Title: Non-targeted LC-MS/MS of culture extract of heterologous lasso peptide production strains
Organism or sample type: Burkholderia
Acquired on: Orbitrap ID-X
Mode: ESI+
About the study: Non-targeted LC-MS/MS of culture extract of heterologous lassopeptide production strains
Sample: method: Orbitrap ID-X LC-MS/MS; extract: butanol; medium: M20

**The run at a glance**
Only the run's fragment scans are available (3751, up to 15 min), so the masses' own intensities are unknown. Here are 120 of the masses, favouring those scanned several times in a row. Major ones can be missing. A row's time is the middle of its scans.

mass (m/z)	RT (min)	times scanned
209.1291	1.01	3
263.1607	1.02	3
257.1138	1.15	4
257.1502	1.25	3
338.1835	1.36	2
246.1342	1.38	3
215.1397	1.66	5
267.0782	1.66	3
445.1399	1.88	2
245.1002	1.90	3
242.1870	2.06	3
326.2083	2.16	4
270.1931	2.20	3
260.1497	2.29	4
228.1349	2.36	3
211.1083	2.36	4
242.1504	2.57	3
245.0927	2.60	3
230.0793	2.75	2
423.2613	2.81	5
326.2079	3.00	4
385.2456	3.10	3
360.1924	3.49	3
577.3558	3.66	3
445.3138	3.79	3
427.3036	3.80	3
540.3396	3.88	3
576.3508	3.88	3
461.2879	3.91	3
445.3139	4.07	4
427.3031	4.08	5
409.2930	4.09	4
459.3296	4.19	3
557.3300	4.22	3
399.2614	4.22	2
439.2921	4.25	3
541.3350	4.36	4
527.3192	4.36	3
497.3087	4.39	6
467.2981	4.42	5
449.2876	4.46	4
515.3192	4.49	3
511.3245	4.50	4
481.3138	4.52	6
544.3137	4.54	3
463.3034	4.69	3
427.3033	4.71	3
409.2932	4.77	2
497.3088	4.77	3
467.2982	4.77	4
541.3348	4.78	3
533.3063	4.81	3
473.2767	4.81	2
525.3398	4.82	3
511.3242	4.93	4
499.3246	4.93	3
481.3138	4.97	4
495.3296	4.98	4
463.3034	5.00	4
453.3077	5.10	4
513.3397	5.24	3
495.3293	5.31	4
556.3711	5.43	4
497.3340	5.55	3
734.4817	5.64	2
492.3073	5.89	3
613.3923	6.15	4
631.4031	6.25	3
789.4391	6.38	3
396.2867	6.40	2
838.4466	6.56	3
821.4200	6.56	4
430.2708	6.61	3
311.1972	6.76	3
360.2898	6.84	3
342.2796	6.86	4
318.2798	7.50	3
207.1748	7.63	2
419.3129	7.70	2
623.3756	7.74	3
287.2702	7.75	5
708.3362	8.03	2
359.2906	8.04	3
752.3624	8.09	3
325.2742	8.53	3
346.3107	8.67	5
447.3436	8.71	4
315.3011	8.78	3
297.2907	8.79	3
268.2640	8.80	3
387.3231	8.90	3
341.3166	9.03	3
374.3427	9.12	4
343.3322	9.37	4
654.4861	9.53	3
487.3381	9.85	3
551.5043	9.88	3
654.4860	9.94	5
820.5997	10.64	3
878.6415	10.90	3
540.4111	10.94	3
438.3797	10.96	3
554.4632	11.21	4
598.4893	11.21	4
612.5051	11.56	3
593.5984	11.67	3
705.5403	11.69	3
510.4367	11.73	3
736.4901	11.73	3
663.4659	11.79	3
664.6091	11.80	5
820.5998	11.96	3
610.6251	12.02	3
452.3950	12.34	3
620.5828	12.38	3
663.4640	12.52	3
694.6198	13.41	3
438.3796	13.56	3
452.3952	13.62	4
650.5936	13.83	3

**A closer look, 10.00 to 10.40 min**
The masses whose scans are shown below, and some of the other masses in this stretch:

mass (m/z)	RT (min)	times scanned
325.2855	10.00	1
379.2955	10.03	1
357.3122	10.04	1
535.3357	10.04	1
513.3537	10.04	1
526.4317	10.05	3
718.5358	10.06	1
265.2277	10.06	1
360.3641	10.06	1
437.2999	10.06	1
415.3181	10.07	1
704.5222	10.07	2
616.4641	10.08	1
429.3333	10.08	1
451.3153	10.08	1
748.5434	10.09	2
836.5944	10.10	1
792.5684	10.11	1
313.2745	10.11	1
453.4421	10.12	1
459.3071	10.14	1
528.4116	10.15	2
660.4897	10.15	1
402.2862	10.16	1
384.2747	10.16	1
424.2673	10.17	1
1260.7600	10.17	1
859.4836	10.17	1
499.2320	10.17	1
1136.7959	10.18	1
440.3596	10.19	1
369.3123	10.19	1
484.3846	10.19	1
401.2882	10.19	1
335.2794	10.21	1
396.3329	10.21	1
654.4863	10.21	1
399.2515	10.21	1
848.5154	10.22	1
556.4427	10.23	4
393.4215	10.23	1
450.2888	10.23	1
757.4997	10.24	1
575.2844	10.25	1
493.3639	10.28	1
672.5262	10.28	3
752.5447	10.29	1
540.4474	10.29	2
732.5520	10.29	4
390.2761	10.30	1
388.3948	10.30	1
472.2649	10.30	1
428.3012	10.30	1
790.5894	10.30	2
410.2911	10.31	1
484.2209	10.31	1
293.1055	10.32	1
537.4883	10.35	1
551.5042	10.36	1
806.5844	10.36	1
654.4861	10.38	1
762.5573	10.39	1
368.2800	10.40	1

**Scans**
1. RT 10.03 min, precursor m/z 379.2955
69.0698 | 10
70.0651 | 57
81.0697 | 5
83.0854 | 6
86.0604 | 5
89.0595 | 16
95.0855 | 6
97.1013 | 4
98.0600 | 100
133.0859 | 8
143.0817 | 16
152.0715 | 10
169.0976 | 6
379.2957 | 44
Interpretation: Tentative formulas, best first: C22H39N2O3+ 0.85. The first would be C22H38N2O3 as [M+H]+. Under C22H39N2O3+: fragments: 169.0976 C8H13N2O2+, 152.0715 C8H10NO2+, 143.0817 C6H11N2O2+, 98.0600 C5H8NO+, 97.1013 C7H13+, 95.0855 C7H11+, 86.0604 C4H8NO+, 83.0854 C6H11+, 81.0697 C6H9+, 70.0651 C4H8N+, 69.0698 C5H9+. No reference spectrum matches.

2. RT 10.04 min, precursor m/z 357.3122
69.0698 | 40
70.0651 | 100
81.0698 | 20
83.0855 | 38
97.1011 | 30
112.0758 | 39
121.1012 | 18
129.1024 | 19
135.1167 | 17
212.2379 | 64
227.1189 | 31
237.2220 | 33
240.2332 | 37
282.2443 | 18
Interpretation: A weak lead: FA 18:1 amide of glycine, C20H37NO3, [M+NH4]+.
Annotated peaks: 240.2332 C15H30NO+ | 237.2220 C16H29O+ | 212.2379 C14H30N+ | 135.1167 C10H15+ | 129.1024 C6H13N2O+ | 121.1012 C9H13+ | 112.0758 C6H10NO+ | 97.1011 C7H13+ | 83.0855 C6H11+ | 81.0698 C6H9+ | 70.0651 C4H8N+ | 69.0698 C5H9+

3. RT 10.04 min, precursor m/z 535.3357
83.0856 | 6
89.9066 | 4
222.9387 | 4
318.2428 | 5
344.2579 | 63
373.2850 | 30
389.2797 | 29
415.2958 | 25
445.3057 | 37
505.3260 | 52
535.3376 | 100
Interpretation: Neutral losses: CH2O to 505.3260. By mass alone: 83.0856 C6H11+. Formula: undetermined. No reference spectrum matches.

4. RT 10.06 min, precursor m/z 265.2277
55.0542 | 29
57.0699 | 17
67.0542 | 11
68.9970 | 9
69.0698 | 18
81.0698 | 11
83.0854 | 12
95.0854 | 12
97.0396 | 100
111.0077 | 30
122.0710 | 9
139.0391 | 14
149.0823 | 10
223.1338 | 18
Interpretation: By mass alone: 97.0396 C4H5N2O+, 95.0854 C7H11+, 83.0854 C6H11+, 81.0698 C6H9+, 69.0698 C5H9+, 67.0542 C5H7+, 57.0699 C4H9+, 55.0542 C4H7+. Tentative formulas, best first: C16H29N2O+ 0.19. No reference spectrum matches.

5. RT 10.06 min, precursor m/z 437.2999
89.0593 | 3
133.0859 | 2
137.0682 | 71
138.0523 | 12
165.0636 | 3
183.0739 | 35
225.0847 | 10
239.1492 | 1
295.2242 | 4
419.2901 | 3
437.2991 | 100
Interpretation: C22H42N2NaO5+; most likely C22H42N2O5 as [M+Na]+. No structure assigned. Likely class: Carboxylic acids and derivatives.
Annotated peaks: 437.2991 C22H42N2NaO5+ precursor | 225.0847 C8H14N2NaO4+ | 183.0739 C6H12N2NaO3+ | 138.0523 C5H9NNaO2+ | 137.0682 C5H10N2NaO+

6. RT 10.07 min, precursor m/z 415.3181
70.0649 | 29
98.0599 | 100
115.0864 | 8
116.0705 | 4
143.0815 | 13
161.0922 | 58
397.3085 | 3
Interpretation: Comes out with scan 5, and together they fit one molecule, C22H42N2O5, as [M+Na]+ there and [M+H]+ here. So this ion is probably C22H43N2O5+.
Annotated peaks: 161.0922 C6H13N2O3+ | 143.0815 C6H11N2O2+ | 116.0705 C5H10NO2+ | 115.0864 C5H11N2O+ | 98.0599 C5H8NO+ | 70.0649 C4H8N+

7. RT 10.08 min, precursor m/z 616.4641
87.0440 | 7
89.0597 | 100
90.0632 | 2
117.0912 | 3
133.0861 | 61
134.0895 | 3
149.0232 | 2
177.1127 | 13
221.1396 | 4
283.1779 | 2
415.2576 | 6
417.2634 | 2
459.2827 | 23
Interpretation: C30H66NO11+; most likely C30H62O11 as [M+NH4]+. No structure assigned. Likely class: Organooxygen compounds.
Annotated peaks: 177.1127 C8H17O4+ | 133.0861 C6H13O3+ | 89.0597 C4H9O2+ | 87.0440 C4H7O2+
Chance of each structure for C30H62O11 [M+NH4]+: CCCCCCCCCCOCCOCCOCCOCCOCCOCCOCCOCCOCCOCCO 0.60 | none of these 0.40

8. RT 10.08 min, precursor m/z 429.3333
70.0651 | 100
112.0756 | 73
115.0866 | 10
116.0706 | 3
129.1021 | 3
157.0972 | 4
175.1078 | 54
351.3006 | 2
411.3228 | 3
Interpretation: C23H45N2O5+; most likely C23H44N2O5 as [M+H]+. No structure assigned. Likely class: Carboxylic acids and derivatives.
Annotated peaks: 175.1078 C7H15N2O3+ | 157.0972 C7H13N2O2+ | 115.0866 C5H11N2O+ | 112.0756 C6H10NO+ | 70.0651 C4H8N+
Chance of each structure for C23H44N2O5 [M+H]+: CCCCCCCCCCCCCC(O)CC(=O)NC(CCCNC(C)=O)C(=O)O (in silico) 0.10 | CCCCCCCCCCCCCC(O)CC(=O)NCCCC(NC(C)=O)C(=O)O (in silico) 0.05 | none of these 0.85

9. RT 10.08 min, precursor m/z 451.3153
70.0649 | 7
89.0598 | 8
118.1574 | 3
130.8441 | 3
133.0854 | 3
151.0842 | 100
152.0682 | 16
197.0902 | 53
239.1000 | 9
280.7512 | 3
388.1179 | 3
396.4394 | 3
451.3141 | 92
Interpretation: Comes out with scan 8, and the two masses fit one molecule, C23H44N2O5, as [M+H]+ there and [M+Na]+ here. So this ion is probably C23H44N2NaO5+.
Annotated peaks: 451.3141 C23H44N2NaO5+ precursor | 239.1000 C9H16N2NaO4+ | 197.0902 C7H14N2NaO3+ | 152.0682 C6H11NNaO2+ | 151.0842 C6H12N2NaO+ | 70.0649 C4H8N+

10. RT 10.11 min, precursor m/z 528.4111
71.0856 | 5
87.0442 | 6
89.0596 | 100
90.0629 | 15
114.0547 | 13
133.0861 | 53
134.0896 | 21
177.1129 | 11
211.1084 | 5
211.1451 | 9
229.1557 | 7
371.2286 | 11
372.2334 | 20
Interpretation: C26H58NO9+; most likely C26H54O9 as [M+NH4]+. No structure assigned. Likely class: Organooxygen compounds.
Annotated peaks: 371.2286 C16H35O9+ | 177.1129 C8H17O4+ | 133.0861 C6H13O3+ | 89.0596 C4H9O2+ | 87.0442 C4H7O2+ | 71.0856 C5H11+
Chance of each structure for C26H54O9 [M+NH4]+: CCCCCCCCCCOCCOCCOCCOCCOCCOCCOCCOCCO 0.45 | CC(C)CCCCCCCOCCOCCOCCOCCOCCOCCOCCOCCO 0.05 | CCCCCCCCC(C)OCCOCCOCCOCCOCCOCCOCCOCCO (in silico) 0.03 | none of these 0.47

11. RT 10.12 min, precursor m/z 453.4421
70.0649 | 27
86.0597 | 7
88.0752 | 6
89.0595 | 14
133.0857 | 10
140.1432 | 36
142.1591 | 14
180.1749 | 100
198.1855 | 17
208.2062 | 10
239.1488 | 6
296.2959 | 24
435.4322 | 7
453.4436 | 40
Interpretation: Ion formula C28H57N2O2+; adduct and structure open.
Annotated peaks: 453.4436 C28H57N2O2+ precursor | 435.4322 C28H55N2O+ | 296.2959 C19H38NO+ | 208.2062 C14H26N+ | 198.1855 C12H24NO+ | 180.1749 C12H22N+ | 142.1591 C9H20N+ | 140.1432 C9H18N+ | 88.0752 C4H10NO+ | 86.0597 C4H8NO+ | 70.0649 C4H8N+

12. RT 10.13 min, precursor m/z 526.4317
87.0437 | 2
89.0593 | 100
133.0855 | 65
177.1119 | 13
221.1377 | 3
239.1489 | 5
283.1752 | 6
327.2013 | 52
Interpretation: C27H60NO8+; most likely C27H56O8 as [M+NH4]+. No structure assigned. Likely class: Organooxygen compounds.
Annotated peaks: 327.2013 C14H31O8+ | 283.1752 C12H27O7+ | 239.1489 C10H23O6+
Chance of each structure for C27H56O8 [M+NH4]+: CCCCCCCCCCCCCOCCOCCOCCOCCOCCOCCOCCO 0.19 | CCCCCCCCCCCC(C)OCCOCCOCCOCCOCCOCCOCCO (in silico) 0.10 | none of these 0.71

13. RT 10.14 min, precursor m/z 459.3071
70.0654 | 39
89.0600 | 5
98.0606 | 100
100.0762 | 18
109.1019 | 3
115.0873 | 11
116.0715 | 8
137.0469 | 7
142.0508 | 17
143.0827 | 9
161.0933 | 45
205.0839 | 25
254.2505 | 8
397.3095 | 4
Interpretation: By mass alone: 115.0873 C5H11N2O+, 100.0762 C5H10NO+, 98.0606 C5H8NO+, 70.0654 C4H8N+. Formula: undetermined. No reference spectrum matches.

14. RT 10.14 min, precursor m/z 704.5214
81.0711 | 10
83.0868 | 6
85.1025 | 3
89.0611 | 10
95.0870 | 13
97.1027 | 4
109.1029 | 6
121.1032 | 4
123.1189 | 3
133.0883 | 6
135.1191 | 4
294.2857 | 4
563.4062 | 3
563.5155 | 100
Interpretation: Ion formula C38H75NO8P+; adduct and structure open. Likely class: Glycerophospholipids.
Annotated peaks: 563.5155 C33H72O4P+

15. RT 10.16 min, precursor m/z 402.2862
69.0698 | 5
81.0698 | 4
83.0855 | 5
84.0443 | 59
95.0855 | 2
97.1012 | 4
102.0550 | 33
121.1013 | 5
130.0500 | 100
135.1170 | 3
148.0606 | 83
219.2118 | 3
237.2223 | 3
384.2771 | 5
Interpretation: Ion formula C21H40NO6+; adduct and structure open. Likely class: Carboxylic acids and derivatives.
Annotated peaks: 148.0606 C5H10NO4+ | 130.0500 C5H8NO3+ | 121.1013 C9H13+ | 102.0550 C4H8NO2+ | 84.0443 C4H6NO+ | 83.0855 C6H11+ | 69.0698 C5H9+

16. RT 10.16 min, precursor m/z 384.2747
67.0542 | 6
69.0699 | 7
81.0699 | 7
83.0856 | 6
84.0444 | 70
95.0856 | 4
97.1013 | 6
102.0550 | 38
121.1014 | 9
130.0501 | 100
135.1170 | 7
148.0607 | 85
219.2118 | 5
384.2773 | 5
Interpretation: Ion formula C21H38NO5+; adduct and structure open. Likely class: Carboxylic acids and derivatives.
Annotated peaks: 384.2773 C21H38NO5+ precursor | 219.2118 C16H27+ | 148.0607 C5H10NO4+ | 135.1170 C10H15+ | 130.0501 C5H8NO3+ | 121.1014 C9H13+ | 102.0550 C4H8NO2+ | 97.1013 C7H13+ | 95.0856 C7H11+ | 84.0444 C4H6NO+ | 83.0856 C6H11+ | 81.0699 C6H9+ | 69.0699 C5H9+ | 67.0542 C5H7+

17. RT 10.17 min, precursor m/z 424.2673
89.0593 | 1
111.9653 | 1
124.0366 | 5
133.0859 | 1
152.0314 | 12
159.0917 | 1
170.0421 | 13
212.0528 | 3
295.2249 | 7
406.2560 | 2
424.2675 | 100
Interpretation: C21H39NNaO6+; most likely C21H39NO6 as [M+Na]+. No structure assigned. Likely class: Carboxylic acids and derivatives.
Annotated peaks: 424.2675 C21H39NNaO6+ precursor | 406.2560 C21H37NNaO5+ | 295.2249 C16H32NaO3+ | 212.0528 C7H11NNaO5+ | 170.0421 C5H9NNaO4+ | 152.0314 C5H7NNaO3+ | 124.0366 C4H7NNaO2+

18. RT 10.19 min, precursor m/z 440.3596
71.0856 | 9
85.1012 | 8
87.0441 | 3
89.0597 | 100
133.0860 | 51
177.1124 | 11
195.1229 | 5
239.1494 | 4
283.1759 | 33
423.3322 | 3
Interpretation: [M+NH4]+ of C22H46O7; a weak lead is CCCCCCCCCCOCCOCCOCCOCCOCCOCCO or something close to it. Likely class: Organooxygen compounds.
Annotated peaks: 283.1759 C12H27O7+ | 239.1494 C10H23O6+ | 195.1229 C8H19O5+ | 177.1124 C8H17O4+ | 133.0860 C6H13O3+ | 89.0597 C4H9O2+ | 85.1012 C6H13+ | 71.0856 C5H11+

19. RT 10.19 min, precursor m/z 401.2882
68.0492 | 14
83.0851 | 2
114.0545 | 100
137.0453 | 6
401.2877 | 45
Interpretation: By mass alone: 114.0545 C5H8NO2+, 68.0492 C4H6N+. Formula: undetermined. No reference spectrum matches.

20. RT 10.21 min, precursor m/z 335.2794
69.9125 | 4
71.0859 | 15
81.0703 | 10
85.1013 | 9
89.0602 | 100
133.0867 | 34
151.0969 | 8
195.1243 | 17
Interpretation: C18H39O5+; most likely C18H38O5 as [M+H]+. No structure assigned. Likely class: Organooxygen compounds.
Annotated peaks: 151.0969 C6H15O4+ | 85.1013 C6H13+ | 81.0703 C6H9+ | 71.0859 C5H11+
Chance of each structure for C18H38O5 [M+H]+: 2-[2-[2-(2-decoxyethoxy)ethoxy]ethoxy]ethanol, CCCCCCCCCCOCCOCCOCCOCCO 0.44 | 2-[2-[2-[2-(8-methylnonoxy)ethoxy]ethoxy]ethoxy]ethanol, CC(C)CCCCCCCOCCOCCOCCOCCO 0.04 | 2-[2-[2-[2-(3-methylnonoxy)ethoxy]ethoxy]ethoxy]ethanol, CCCCCCC(C)CCOCCOCCOCCOCCO 0.03 | none of these 0.49

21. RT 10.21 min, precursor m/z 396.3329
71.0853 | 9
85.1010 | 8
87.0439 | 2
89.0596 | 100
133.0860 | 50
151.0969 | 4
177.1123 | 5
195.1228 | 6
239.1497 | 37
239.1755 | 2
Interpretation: [M+NH4]+ of C20H42O6; a weak lead is 2-[2-[2-[2-(2-decoxyethoxy)ethoxy]ethoxy]ethoxy]ethanol, CCCCCCCCCCOCCOCCOCCOCCOCCO or something close to it. Likely class: Organooxygen compounds.
Annotated peaks: 239.1497 C10H23O6+ | 195.1228 C8H19O5+ | 177.1123 C8H17O4+ | 151.0969 C6H15O4+ | 133.0860 C6H13O3+ | 89.0596 C4H9O2+ | 85.1010 C6H13+ | 71.0853 C5H11+

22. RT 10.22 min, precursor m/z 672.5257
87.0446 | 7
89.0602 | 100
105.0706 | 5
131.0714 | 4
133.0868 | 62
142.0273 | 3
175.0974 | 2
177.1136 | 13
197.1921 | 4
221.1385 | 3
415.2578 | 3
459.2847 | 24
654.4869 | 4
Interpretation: By mass alone: 89.0602 C4H9O2+, 87.0446 C4H7O2+. Formula: undetermined. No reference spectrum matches.

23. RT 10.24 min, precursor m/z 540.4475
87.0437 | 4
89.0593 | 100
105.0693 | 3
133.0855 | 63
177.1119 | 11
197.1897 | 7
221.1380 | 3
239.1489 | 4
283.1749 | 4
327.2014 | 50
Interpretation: [M+NH4]+ of C28H58O8; a weak lead is CCCCCCCCCCCCCCOCCOCCOCCOCCOCCOCCOCCO or something close to it. Likely class: Organooxygen compounds.
Annotated peaks: 327.2014 C14H31O8+ | 283.1749 C12H27O7+ | 239.1489 C10H23O6+ | 197.1897 C13H25O+

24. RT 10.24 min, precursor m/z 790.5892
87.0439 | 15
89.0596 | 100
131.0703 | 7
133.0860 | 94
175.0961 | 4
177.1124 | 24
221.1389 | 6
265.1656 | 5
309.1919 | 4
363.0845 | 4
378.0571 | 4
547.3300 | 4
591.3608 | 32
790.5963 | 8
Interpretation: C39H84NO14+; most likely C39H80O14 as [M+NH4]+. No structure assigned. Likely class: Organooxygen compounds.
Annotated peaks: 790.5963 C39H84NO14+ precursor | 591.3608 C26H55O14+ | 547.3300 C24H51O13+ | 309.1919 C14H29O7+ | 265.1656 C12H25O6+ | 221.1389 C10H21O5+ | 177.1124 C8H17O4+ | 133.0860 C6H13O3+ | 131.0703 C6H11O3+ | 89.0596 C4H9O2+ | 87.0439 C4H7O2+

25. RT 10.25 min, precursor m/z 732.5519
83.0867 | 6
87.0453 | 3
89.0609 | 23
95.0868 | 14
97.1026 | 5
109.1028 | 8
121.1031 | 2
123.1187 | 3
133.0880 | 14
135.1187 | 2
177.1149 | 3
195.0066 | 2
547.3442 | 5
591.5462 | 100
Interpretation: Tentative composition C36H78NO13+. This scan alone may not settle the call.

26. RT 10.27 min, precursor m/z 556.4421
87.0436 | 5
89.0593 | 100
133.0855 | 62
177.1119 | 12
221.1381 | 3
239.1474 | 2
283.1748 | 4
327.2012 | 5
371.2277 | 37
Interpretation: Likely Octaethylene glycol monododecyl ether, CCCCCCCCCCCCOCCOCCOCCOCCOCCOCCOCCOCCO or a close isomer (C28H58O9, [M+NH4]+). Likely class: Organooxygen compounds.
Annotated peaks: 371.2277 C16H35O9+ | 327.2012 C14H31O8+ | 177.1119 C8H17O4+ | 133.0855 C6H13O3+ | 89.0593 C4H9O2+ | 87.0436 C4H7O2+

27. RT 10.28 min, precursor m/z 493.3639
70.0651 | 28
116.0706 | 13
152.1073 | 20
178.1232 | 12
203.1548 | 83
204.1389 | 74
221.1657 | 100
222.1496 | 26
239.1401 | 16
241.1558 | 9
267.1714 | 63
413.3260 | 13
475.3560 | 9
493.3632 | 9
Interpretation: Tentative composition C28H49N2O5+.
Annotated peaks: 493.3632 C28H49N2O5+ precursor | 413.3260 C24H45O5+ | 267.1714 C14H23N2O3+ | 241.1558 C12H21N2O3+ | 239.1401 C12H19N2O3+ | 222.1496 C13H20NO2+ | 221.1657 C13H21N2O+ | 204.1389 C13H18NO+ | 203.1548 C13H19N2+ | 178.1232 C11H16NO+ | 152.1073 C9H14NO+ | 116.0706 C5H10NO2+ | 70.0651 C4H8N+

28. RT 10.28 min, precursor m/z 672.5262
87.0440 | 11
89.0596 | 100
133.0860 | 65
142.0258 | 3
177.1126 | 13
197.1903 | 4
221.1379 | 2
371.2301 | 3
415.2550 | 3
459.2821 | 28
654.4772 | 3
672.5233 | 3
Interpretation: C34H74NO11+; most likely C34H70O11 as [M+NH4]+. No structure assigned. Likely class: Organooxygen compounds.
Annotated peaks: 672.5233 C34H74NO11+ precursor | 459.2821 C20H43O11+ | 197.1903 C13H25O+ | 177.1126 C8H17O4+ | 133.0860 C6H13O3+ | 89.0596 C4H9O2+ | 87.0440 C4H7O2+
Chance of each structure for C34H70O11 [M+NH4]+: CCCCCCCCCCCCCCOCCOCCOCCOCCOCCOCCOCCOCCOCCOCCO 0.28 | CCCCCCCCCCCCC(C)OCCOCCOCCOCCOCCOCCOCCOCCOCCOCCO (in silico) 0.05 | none of these 0.67

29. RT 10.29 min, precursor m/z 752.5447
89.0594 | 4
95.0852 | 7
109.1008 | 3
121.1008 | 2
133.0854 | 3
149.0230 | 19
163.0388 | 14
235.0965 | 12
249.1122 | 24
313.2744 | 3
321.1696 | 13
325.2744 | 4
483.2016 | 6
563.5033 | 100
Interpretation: PG 33:1, C39H75O10P, [M+NH4]+; phosphatidylglycerol (or its isomer BMP) by its class-specific fragments.
Annotated peaks: 563.5033 C36H67O4+ | 325.2744 C20H37O3+ | 321.1696 C18H25O5+ | 249.1122 C14H17O4+ | 235.0965 C13H15O4+ | 163.0388 C9H7O3+ | 149.0230 C8H5O3+ | 95.0852 C7H11+

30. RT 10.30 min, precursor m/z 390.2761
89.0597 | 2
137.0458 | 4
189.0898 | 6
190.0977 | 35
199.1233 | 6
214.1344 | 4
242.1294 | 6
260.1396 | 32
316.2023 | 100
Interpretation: Tentative formulas, best first: C22H36N3O3+ 0.75. The first would be C22H35N3O3 as [M+H]+. Under C22H36N3O3+: assigned product ions: 316.2023 C18H26N3O2+, 260.1396 C14H18N3O2+, 214.1344 C13H16N3+, 199.1233 C13H15N2+, 190.0977 C10H12N3O+. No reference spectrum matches.

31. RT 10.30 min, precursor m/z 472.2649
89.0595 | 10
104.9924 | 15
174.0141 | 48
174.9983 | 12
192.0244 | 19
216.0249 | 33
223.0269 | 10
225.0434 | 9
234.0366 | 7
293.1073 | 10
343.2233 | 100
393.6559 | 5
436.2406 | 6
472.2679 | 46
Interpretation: Neutral losses: C5H7NO3 to 343.2233. By mass alone: 89.0595 C4H9O2+. Formula: undetermined. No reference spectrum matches.

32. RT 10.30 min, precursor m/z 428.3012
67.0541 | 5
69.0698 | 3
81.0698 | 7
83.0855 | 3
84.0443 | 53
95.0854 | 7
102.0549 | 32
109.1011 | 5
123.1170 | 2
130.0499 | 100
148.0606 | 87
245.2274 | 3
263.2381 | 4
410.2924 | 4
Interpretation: C23H42NO6+; most likely C23H41NO6 as [M+H]+. No structure assigned. Likely class: Carboxylic acids and derivatives.
Annotated peaks: 263.2381 C18H31O+ | 148.0606 C5H10NO4+ | 130.0499 C5H8NO3+ | 109.1011 C8H13+ | 102.0549 C4H8NO2+ | 95.0854 C7H11+ | 84.0443 C4H6NO+ | 81.0698 C6H9+ | 67.0541 C5H7+

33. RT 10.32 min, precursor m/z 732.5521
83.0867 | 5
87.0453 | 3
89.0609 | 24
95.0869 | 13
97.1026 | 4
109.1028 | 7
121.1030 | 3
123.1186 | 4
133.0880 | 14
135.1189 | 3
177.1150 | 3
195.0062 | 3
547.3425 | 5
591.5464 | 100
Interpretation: Tentative composition C36H78NO13+. This scan alone may not settle the call.

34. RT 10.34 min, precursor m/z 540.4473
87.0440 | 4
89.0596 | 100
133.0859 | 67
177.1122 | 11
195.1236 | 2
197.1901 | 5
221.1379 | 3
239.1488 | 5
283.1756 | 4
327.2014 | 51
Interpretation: [M+NH4]+ of C28H58O8; a weak lead is CCCCCCCCCCCCCCOCCOCCOCCOCCOCCOCCOCCO or something close to it. Likely class: Organooxygen compounds.
Annotated peaks: 327.2014 C14H31O8+ | 283.1756 C12H27O7+ | 239.1488 C10H23O6+ | 197.1901 C13H25O+

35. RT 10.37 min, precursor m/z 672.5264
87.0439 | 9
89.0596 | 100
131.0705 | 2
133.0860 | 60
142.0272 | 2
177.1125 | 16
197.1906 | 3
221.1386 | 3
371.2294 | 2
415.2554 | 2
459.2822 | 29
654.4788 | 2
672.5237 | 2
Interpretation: C34H74NO11+; most likely C34H70O11 as [M+NH4]+. No structure assigned. Likely class: Organooxygen compounds.
Annotated peaks: 672.5237 C34H74NO11+ precursor | 459.2822 C20H43O11+ | 177.1125 C8H17O4+ | 133.0860 C6H13O3+ | 89.0596 C4H9O2+ | 87.0439 C4H7O2+
Chance of each structure for C34H70O11 [M+NH4]+: CCCCCCCCCCCCCCOCCOCCOCCOCCOCCOCCOCCOCCOCCOCCO 0.28 | CCCCCCCCCCCCC(C)OCCOCCOCCOCCOCCOCCOCCOCCOCCOCCO (in silico) 0.05 | none of these 0.67

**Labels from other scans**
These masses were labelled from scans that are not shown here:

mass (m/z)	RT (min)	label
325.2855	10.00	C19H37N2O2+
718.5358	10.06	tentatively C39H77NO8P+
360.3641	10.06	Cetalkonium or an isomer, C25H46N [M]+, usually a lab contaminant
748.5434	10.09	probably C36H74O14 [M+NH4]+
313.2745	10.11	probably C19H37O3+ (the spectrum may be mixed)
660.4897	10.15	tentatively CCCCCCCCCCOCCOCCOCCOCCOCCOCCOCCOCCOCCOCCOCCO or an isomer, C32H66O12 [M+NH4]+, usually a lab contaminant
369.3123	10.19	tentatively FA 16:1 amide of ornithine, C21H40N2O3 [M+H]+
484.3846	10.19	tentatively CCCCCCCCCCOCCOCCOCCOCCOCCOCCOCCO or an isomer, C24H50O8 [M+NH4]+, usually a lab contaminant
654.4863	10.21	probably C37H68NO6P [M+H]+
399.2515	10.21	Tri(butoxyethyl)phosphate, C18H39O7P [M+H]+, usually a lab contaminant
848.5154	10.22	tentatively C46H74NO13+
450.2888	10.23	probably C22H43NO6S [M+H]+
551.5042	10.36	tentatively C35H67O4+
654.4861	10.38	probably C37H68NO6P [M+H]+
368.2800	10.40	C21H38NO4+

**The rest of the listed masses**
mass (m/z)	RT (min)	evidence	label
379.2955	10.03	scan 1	no label
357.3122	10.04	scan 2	tentatively FA 18:1 amide of glycine, C20H37NO3 [M+NH4]+
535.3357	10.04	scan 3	no label
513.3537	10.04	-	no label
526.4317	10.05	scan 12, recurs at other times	probably C27H56O8 [M+NH4]+ (perhaps background, or a peak's tail)
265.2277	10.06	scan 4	no label
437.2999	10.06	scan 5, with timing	probably [M+Na]+ of the molecule that gives 415.3181 (C22H42N2O5)
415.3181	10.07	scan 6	probably C22H42N2O5 [M+H]+
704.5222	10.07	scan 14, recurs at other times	C38H75NO8P+ (perhaps background, or a peak's tail)
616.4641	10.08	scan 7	probably C30H62O11 [M+NH4]+
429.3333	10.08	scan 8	probably C23H44N2O5 [M+H]+
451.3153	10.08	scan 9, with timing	probably [M+Na]+ of the molecule that gives 429.3333 (C23H44N2O5)
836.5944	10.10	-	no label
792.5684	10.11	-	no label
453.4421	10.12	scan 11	C28H57N2O2+
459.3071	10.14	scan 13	no label
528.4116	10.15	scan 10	probably C26H54O9 [M+NH4]+
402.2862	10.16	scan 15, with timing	probably [M+H]+ of the molecule that gives 424.2673 (C21H39NO6)
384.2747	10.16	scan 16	C21H38NO5+
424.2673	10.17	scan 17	probably C21H39NO6 [M+Na]+
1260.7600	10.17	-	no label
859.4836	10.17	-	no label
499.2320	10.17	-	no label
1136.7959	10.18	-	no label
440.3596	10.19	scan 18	tentatively CCCCCCCCCCOCCOCCOCCOCCOCCOCCO or an isomer, C22H46O7 [M+NH4]+, usually a lab contaminant
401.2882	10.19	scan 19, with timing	probably [M+Na]+ of the molecule that gives 396.3329 (C20H42O6), usually a lab contaminant
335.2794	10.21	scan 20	probably C18H38O5 [M+H]+
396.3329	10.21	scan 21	tentatively 2-[2-[2-[2-(2-decoxyethoxy)ethoxy]ethoxy]ethoxy]ethanol or an isomer, C20H42O6 [M+NH4]+, usually a lab contaminant
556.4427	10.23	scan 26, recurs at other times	likely Octaethylene glycol monododecyl ether or an isomer, C28H58O9 [M+NH4]+, usually a lab contaminant (perhaps background, or a peak's tail)
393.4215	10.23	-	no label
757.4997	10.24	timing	probably [M+Na]+ of the molecule that gives 752.5447 (PG 33:1 or its isomer BMP)
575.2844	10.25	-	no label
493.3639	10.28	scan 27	tentatively C28H49N2O5+
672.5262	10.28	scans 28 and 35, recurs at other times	probably C34H70O11 [M+NH4]+ (perhaps background, or a peak's tail)
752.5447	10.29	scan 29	PG 33:1 or its isomer BMP, C39H75O10P [M+NH4]+
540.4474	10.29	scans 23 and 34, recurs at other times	tentatively CCCCCCCCCCCCCCOCCOCCOCCOCCOCCOCCOCCO or an isomer, C28H58O8 [M+NH4]+, usually a lab contaminant (perhaps background, or a peak's tail)
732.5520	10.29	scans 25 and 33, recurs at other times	tentatively C36H78NO13+ (perhaps background, or a peak's tail)
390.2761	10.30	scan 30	no label
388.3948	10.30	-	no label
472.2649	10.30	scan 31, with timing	probably [M+2Na-H]+ of the molecule that gives 428.3012 (C23H41NO6)
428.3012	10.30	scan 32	probably C23H41NO6 [M+H]+
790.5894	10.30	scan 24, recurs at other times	probably C39H80O14 [M+NH4]+ (perhaps background, or a peak's tail)
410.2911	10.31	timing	probably [M+H-H2O]+ of the molecule that gives 428.3012 (C23H41NO6)
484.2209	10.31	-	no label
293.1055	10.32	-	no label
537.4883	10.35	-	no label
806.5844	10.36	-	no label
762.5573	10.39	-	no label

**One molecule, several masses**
- At 10.07 min, 2 masses probably come from one molecule, C22H42N2O5: 415.3181 [M+H]+ and 437.2999 [M+Na]+.
- At 10.08 min, 2 masses probably come from one molecule, C23H44N2O5: 429.3333 [M+H]+ and 451.3153 [M+Na]+.
- At 10.17 min, 2 masses probably come from one molecule, C21H39NO6: 424.2673 [M+Na]+ and 402.2862 [M+H]+.
- At 10.21 min, 2 masses probably come from one molecule, tentatively 2-[2-[2-[2-(2-decoxyethoxy)ethoxy]ethoxy]ethoxy]ethanol or an isomer (C20H42O6), usually a lab contaminant: 396.3329 [M+NH4]+ and 401.2882 [M+Na]+.
- At 10.29 min, 2 masses probably come from one molecule, PG 33:1 or its isomer BMP (C39H75O10P): 752.5447 [M+NH4]+ and 757.4997 [M+Na]+.
- At 10.30 min, 3 masses probably come from one molecule, C23H41NO6: 428.3012 [M+H]+, 410.2911 [M+H-H2O]+ and 472.2649 [M+2Na-H]+.